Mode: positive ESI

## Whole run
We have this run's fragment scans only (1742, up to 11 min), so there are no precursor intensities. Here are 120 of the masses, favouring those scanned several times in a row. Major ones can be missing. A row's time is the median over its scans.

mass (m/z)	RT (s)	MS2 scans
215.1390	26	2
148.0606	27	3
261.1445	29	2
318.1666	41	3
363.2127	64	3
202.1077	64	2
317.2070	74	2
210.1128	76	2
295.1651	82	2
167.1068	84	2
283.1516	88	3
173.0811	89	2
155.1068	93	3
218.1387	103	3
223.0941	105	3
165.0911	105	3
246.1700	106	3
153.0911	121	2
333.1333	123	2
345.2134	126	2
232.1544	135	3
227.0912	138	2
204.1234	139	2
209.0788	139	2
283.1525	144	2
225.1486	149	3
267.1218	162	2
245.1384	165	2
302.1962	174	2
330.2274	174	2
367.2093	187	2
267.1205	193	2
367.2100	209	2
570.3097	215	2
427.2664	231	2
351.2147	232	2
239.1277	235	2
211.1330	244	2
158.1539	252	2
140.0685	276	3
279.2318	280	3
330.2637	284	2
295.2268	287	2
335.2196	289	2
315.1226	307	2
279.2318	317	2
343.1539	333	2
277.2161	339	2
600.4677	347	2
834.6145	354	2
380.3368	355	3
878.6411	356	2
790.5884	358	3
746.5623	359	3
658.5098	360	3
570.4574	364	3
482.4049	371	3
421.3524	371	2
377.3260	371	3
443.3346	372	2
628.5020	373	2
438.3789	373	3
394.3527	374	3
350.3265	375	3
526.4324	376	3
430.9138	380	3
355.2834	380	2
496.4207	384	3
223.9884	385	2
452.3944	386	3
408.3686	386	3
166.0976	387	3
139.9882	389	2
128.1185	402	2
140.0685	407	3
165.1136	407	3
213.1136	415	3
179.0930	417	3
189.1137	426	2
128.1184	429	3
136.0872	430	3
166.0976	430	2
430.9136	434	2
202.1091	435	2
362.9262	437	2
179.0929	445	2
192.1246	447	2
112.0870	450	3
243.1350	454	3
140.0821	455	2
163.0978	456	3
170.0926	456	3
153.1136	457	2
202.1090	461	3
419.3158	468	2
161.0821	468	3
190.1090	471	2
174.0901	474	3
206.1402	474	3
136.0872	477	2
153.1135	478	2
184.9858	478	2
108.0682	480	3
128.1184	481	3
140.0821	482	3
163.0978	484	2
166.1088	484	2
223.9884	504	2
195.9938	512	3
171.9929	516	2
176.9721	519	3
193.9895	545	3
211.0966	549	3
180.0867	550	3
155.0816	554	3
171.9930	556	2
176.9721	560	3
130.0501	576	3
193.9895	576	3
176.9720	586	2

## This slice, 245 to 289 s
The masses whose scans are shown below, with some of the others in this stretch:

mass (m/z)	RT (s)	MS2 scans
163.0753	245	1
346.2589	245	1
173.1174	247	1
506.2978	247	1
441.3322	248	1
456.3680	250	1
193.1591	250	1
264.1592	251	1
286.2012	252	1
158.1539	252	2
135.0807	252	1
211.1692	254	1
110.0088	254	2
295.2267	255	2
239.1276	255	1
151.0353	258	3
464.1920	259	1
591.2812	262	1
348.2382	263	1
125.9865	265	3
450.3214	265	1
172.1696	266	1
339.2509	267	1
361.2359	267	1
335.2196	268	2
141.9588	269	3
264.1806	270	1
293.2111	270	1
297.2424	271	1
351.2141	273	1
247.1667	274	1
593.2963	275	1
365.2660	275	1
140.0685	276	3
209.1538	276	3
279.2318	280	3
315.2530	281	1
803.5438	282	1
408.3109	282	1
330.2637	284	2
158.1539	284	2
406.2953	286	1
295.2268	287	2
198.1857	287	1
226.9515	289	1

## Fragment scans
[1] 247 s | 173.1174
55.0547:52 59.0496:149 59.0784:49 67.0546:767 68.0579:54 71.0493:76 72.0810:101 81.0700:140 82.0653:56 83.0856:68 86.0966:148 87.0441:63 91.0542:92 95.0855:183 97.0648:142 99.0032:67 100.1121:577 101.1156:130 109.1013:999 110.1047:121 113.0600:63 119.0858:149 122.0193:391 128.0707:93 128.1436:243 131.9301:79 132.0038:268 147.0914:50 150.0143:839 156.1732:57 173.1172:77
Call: Neutral losses: 3 H2O to 119.0858, CH2O2 + H2O to 109.1013. Fragments with one fitting formula: 128.0707 C6H10NO2+, 113.0600 C6H9O2+, 109.1013 C8H13+, 100.1121 C6H14N+, 97.0648 C6H9O+, 95.0855 C7H11+, 87.0441 C4H7O2+, 83.0856 C6H11+, 81.0700 C6H9+, 71.0493 C4H7O+, 67.0546 C5H7+, 59.0496 C3H7O+, 55.0547 C4H7+. No confident formula. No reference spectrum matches.

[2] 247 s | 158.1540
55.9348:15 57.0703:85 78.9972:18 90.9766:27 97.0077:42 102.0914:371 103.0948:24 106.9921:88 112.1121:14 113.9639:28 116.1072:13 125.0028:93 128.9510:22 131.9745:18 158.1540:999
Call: Composition C9H20NO+; not identified further.
Peak formulas, by exact mass: m/z 57.0703 C4H9+ | m/z 102.0914 C5H12NO+ | m/z 158.1540 precursor

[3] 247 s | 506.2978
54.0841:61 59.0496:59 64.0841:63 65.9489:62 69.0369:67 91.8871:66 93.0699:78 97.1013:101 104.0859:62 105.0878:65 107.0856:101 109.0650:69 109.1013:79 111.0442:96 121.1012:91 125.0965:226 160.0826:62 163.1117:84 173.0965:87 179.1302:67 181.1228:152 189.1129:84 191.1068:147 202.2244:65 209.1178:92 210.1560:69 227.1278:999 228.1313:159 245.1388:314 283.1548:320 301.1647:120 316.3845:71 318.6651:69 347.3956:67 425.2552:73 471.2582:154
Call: Likely formula C24H40O10 ([M+NH4]+, ion C24H44NO10+).
Peak formulas, by exact mass: m/z 59.0496 C3H7O+ | m/z 93.0699 C7H9+ | m/z 97.1013 C7H13+ | m/z 107.0856 C8H11+ | m/z 109.0650 C7H9O+ | m/z 109.1013 C8H13+ | m/z 111.0442 C6H7O2+ | m/z 121.1012 C9H13+ | m/z 125.0965 C8H13O+ | m/z 163.1117 C11H15O+ | m/z 173.0965 C12H13O+ | m/z 181.1228 C11H17O2+ | m/z 189.1129 C9H17O4+ | m/z 191.1068 C12H15O2+ | m/z 209.1178 C12H17O3+ | m/z 227.1278 C12H19O4+ | m/z 245.1388 C12H21O5+ | m/z 283.1548 C15H23O5+ | m/z 301.1647 C15H25O6+ | m/z 425.2552 C23H37O7+ | m/z 471.2582 C24H39O9+

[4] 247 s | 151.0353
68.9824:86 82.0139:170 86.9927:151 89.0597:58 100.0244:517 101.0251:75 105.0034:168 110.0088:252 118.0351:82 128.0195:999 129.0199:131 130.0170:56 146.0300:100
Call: Reads as magnesium adduct ion (MgC5H7N2O2+).

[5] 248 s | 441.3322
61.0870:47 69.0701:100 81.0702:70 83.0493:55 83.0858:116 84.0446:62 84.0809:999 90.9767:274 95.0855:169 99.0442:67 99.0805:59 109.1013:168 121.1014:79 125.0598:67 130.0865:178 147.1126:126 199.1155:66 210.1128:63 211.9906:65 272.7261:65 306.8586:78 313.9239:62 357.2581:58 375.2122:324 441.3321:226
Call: Best ion formula, uncertain: C24H45N2O5+. This ion alone may not settle the call.
Peak formulas, by exact mass: m/z 69.0701 C5H9+ | m/z 81.0702 C6H9+ | m/z 83.0493 C5H7O+ | m/z 83.0858 C6H11+ | m/z 84.0446 C4H6NO+ | m/z 84.0809 C5H10N+ | m/z 95.0855 C7H11+ | m/z 99.0442 C5H7O2+ | m/z 99.0805 C6H11O+ | m/z 109.1013 C8H13+ | m/z 121.1014 C9H13+ | m/z 125.0598 C7H9O2+ | m/z 130.0865 C6H12NO2+ | m/z 147.1126 C6H15N2O2+ | m/z 210.1128 C11H16NO3+ | m/z 441.3321 precursor

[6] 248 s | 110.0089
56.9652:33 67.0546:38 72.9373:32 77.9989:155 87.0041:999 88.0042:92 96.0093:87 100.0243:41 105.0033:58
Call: Reads as magnesium adduct ion (MgC3H4NO2+).

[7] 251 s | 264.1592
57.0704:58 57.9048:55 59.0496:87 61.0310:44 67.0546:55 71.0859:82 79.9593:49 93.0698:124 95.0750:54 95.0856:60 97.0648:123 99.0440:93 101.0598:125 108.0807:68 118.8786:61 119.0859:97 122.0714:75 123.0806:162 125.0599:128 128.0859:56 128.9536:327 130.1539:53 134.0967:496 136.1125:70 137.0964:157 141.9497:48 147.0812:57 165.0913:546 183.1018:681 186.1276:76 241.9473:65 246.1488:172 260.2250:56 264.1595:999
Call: Composition C15H22NO3+; not identified further.
Peak formulas, by exact mass: m/z 57.0704 C4H9+ | m/z 59.0496 C3H7O+ | m/z 67.0546 C5H7+ | m/z 71.0859 C5H11+ | m/z 93.0698 C7H9+ | m/z 95.0856 C7H11+ | m/z 97.0648 C6H9O+ | m/z 99.0440 C5H7O2+ | m/z 101.0598 C5H9O2+ | m/z 108.0807 C7H10N+ | m/z 119.0859 C9H11+ | m/z 123.0806 C8H11O+ | m/z 125.0599 C7H9O2+ | m/z 134.0967 C9H12N+ | m/z 136.1125 C9H14N+ | m/z 137.0964 C9H13O+ | m/z 147.0812 C10H11O+ | m/z 165.0913 C10H13O2+ | m/z 183.1018 C10H15O3+ | m/z 186.1276 C13H16N+ | m/z 246.1488 C15H20NO2+ | m/z 264.1595 precursor

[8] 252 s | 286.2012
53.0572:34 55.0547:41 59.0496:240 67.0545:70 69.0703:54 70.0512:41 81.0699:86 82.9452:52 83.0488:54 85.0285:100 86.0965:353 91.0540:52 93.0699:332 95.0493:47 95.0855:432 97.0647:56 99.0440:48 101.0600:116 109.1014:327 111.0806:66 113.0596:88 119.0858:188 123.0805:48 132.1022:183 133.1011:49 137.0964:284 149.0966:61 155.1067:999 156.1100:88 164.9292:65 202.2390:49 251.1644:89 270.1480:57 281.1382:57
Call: Composition C15H28NO4+; not identified further. Likely class: Carboxylic acids and derivatives.
Peak formulas, by exact mass: m/z 55.0547 C4H7+ | m/z 59.0496 C3H7O+ | m/z 67.0545 C5H7+ | m/z 69.0703 C5H9+ | m/z 81.0699 C6H9+ | m/z 83.0488 C5H7O+ | m/z 85.0285 C4H5O2+ | m/z 86.0965 C5H12N+ | m/z 91.0540 C7H7+ | m/z 93.0699 C7H9+ | m/z 95.0493 C6H7O+ | m/z 95.0855 C7H11+ | m/z 97.0647 C6H9O+ | m/z 99.0440 C5H7O2+ | m/z 101.0600 C5H9O2+ | m/z 109.1014 C8H13+ | m/z 111.0806 C7H11O+ | m/z 113.0596 C6H9O2+ | m/z 119.0858 C9H11+ | m/z 123.0805 C8H11O+ | m/z 132.1022 C6H14NO2+ | m/z 133.1011 C10H13+ | m/z 137.0964 C9H13O+ | m/z 149.0966 C10H13O+ | m/z 155.1067 C9H15O2+ | m/z 251.1644 C15H23O3+

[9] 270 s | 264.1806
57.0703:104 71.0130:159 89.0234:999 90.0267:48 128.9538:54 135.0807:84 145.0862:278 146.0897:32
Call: [M+NH4]+ of C12H22O5, probably dibutyl (s)-malate, CCCCOC(=O)CC(O)C(=O)OCCCC.
Peak formulas, by exact mass: m/z 57.0703 C4H9+ from *CCCC | m/z 71.0130 C3H3O2+ | m/z 89.0234 C3H5O3+ | m/z 135.0807 C9H11O+ | m/z 145.0862 C7H13O3+
Possible structures for C12H22O5 [M+NH4]+ (probability): dibutyl (s)-malate, CCCCOC(=O)CC(O)C(=O)OCCCC, p=0.72 | not listed, p=0.28

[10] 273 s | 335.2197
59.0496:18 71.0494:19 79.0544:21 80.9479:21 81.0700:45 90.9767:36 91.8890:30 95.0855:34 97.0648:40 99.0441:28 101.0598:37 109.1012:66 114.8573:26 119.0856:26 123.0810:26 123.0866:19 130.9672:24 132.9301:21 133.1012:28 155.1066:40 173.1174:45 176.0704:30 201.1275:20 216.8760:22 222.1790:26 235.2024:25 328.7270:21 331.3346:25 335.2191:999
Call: Best ion formula, uncertain: C18H32NaO4+. This scan alone may not settle the call.
Peak formulas, by exact mass: m/z 59.0496 C3H7O+ | m/z 71.0494 C4H7O+ | m/z 79.0544 C6H7+ | m/z 81.0700 C6H9+ | m/z 95.0855 C7H11+ | m/z 97.0648 C6H9O+ | m/z 99.0441 C5H7O2+ | m/z 101.0598 C5H9O2+ | m/z 109.1012 C8H13+ | m/z 119.0856 C9H11+ | m/z 123.0810 C8H11O+ | m/z 133.1012 C10H13+ | m/z 155.1066 C9H15O2+ | m/z 173.1174 C9H17O3+ | m/z 335.2191 precursor

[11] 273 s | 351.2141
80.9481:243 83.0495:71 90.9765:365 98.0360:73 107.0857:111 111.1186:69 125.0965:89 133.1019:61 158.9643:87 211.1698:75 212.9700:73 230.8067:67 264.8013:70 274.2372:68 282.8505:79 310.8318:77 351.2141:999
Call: Best ion formula, uncertain: C18H32NaO5+. This scan alone may not settle the call.

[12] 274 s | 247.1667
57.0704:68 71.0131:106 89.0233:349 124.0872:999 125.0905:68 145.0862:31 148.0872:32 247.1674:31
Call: Composition C14H24NaO2+; not identified further. This ion alone may not settle the call.

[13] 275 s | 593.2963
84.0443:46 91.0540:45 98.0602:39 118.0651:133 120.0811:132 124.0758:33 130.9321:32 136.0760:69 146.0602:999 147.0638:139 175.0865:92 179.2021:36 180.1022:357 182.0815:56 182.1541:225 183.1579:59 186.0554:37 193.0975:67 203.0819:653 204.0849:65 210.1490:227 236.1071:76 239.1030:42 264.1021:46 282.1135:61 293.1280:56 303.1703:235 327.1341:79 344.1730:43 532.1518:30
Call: Fragments with one fitting formula: 136.0760 C8H10NO+, 120.0811 C8H10N+, 118.0651 C8H8N+. No confident formula. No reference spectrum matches.

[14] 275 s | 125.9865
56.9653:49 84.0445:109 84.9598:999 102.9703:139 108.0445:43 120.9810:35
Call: Reads as calcium adduct ion (CaC3H4NO2+).

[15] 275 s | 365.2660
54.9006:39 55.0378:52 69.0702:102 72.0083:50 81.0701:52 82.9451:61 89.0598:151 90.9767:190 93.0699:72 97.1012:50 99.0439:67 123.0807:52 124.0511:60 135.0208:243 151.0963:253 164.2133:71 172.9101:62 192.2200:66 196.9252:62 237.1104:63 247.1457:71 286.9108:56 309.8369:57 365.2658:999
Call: Fragments with one fitting formula: 124.0511 C5H6N3O+, 123.0807 C8H11O+, 99.0439 C5H7O2+, 97.1012 C7H13+, 93.0699 C7H9+, 89.0598 C4H9O2+, 81.0701 C6H9+, 72.0083 C2H2NO2+, 69.0702 C5H9+. Often a marker: 89.0598 (polyethylene glycol unit); isomers are possible. No confident formula. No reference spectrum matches.

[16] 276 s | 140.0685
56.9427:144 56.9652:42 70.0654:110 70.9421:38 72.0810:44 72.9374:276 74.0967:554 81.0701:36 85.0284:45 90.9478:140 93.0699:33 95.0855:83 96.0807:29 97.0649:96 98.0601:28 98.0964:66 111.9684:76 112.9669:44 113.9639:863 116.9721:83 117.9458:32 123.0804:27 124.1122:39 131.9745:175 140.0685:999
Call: Fragments with one fitting formula: 72.0810 C4H10N+, 70.0654 C4H8N+. No confident formula. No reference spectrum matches.

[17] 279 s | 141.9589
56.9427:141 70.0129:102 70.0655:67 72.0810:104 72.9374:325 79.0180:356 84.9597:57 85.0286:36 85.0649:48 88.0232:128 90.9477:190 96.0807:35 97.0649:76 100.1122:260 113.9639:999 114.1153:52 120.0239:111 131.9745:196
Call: Reads as iron adduct ion (FeC3H4NO2+).

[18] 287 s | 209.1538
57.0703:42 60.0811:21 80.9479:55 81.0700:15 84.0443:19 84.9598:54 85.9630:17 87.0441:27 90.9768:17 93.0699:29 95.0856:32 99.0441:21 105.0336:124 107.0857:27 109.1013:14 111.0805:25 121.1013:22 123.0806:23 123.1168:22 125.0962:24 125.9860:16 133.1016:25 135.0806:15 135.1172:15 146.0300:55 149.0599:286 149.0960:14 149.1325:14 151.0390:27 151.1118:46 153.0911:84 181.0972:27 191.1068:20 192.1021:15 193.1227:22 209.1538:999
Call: Best ion formula, uncertain: C13H21O2+.

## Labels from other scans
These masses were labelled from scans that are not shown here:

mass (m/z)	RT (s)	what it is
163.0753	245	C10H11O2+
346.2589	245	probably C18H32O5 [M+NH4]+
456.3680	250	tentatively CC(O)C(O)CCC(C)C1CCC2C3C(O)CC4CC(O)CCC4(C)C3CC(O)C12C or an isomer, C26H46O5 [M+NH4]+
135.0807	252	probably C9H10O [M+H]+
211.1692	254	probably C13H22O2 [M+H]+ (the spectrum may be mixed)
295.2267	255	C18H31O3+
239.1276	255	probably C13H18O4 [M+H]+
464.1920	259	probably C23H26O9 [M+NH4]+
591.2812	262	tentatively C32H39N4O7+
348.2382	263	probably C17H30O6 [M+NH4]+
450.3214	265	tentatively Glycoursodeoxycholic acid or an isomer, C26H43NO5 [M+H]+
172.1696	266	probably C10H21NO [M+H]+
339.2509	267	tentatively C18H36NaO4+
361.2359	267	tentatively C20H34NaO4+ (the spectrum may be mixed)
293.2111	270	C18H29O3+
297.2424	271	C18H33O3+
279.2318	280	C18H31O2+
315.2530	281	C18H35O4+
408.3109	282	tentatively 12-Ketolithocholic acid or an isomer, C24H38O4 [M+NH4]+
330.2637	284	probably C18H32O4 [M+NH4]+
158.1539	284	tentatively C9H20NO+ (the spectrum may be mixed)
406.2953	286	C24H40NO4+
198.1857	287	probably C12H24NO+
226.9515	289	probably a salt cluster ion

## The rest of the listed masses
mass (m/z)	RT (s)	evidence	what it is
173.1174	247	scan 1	not assigned
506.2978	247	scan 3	probably C24H40O10 [M+NH4]+
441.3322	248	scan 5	tentatively C24H45N2O5+
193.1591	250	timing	probably [M+H-H2O]+ of the molecule that gives 211.1692 (C13H22O2)
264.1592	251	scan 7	C15H22NO3+
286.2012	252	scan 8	C15H28NO4+
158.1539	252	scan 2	C9H20NO+
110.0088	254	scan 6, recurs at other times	probably a magnesium adduct ion (perhaps background, or a peak's tail)
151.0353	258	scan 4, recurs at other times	probably a magnesium adduct ion (perhaps background, or a peak's tail)
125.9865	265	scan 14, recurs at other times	probably a calcium adduct ion (perhaps background, or a peak's tail)
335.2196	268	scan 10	tentatively C18H32NaO4+
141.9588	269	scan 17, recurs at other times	probably an iron adduct ion (perhaps background, or a peak's tail)
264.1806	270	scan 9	likely dibutyl (s)-malate, C12H22O5 [M+NH4]+, usually a lab contaminant
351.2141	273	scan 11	tentatively C18H32NaO5+
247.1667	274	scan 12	probably C14H24NaO2+
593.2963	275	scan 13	not assigned
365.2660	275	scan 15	not assigned
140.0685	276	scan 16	not assigned
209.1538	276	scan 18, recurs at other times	tentatively C13H21O2+ (perhaps background, or a peak's tail)
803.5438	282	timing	probably [2M+Na]+ of the molecule that gives 408.3109 (tentatively 12-Ketolithocholic acid or an isomer)
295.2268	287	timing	probably [M+H-H2O]+ of the molecule that gives 330.2637 (C18H32O4)

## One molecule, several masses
- At 254 s, 2 masses probably come from one molecule, C13H22O2: 211.1692 [M+H]+ and 193.1591 [M+H-H2O]+.
- At 282 s, 2 masses probably come from one molecule, tentatively 12-Ketolithocholic acid or an isomer (C24H38O4): 408.3109 [M+NH4]+ and 803.5438 [2M+Na]+.
- At 284 s, 2 masses probably come from one molecule, C18H32O4: 330.2637 [M+NH4]+ and 295.2268 [M+H-H2O]+.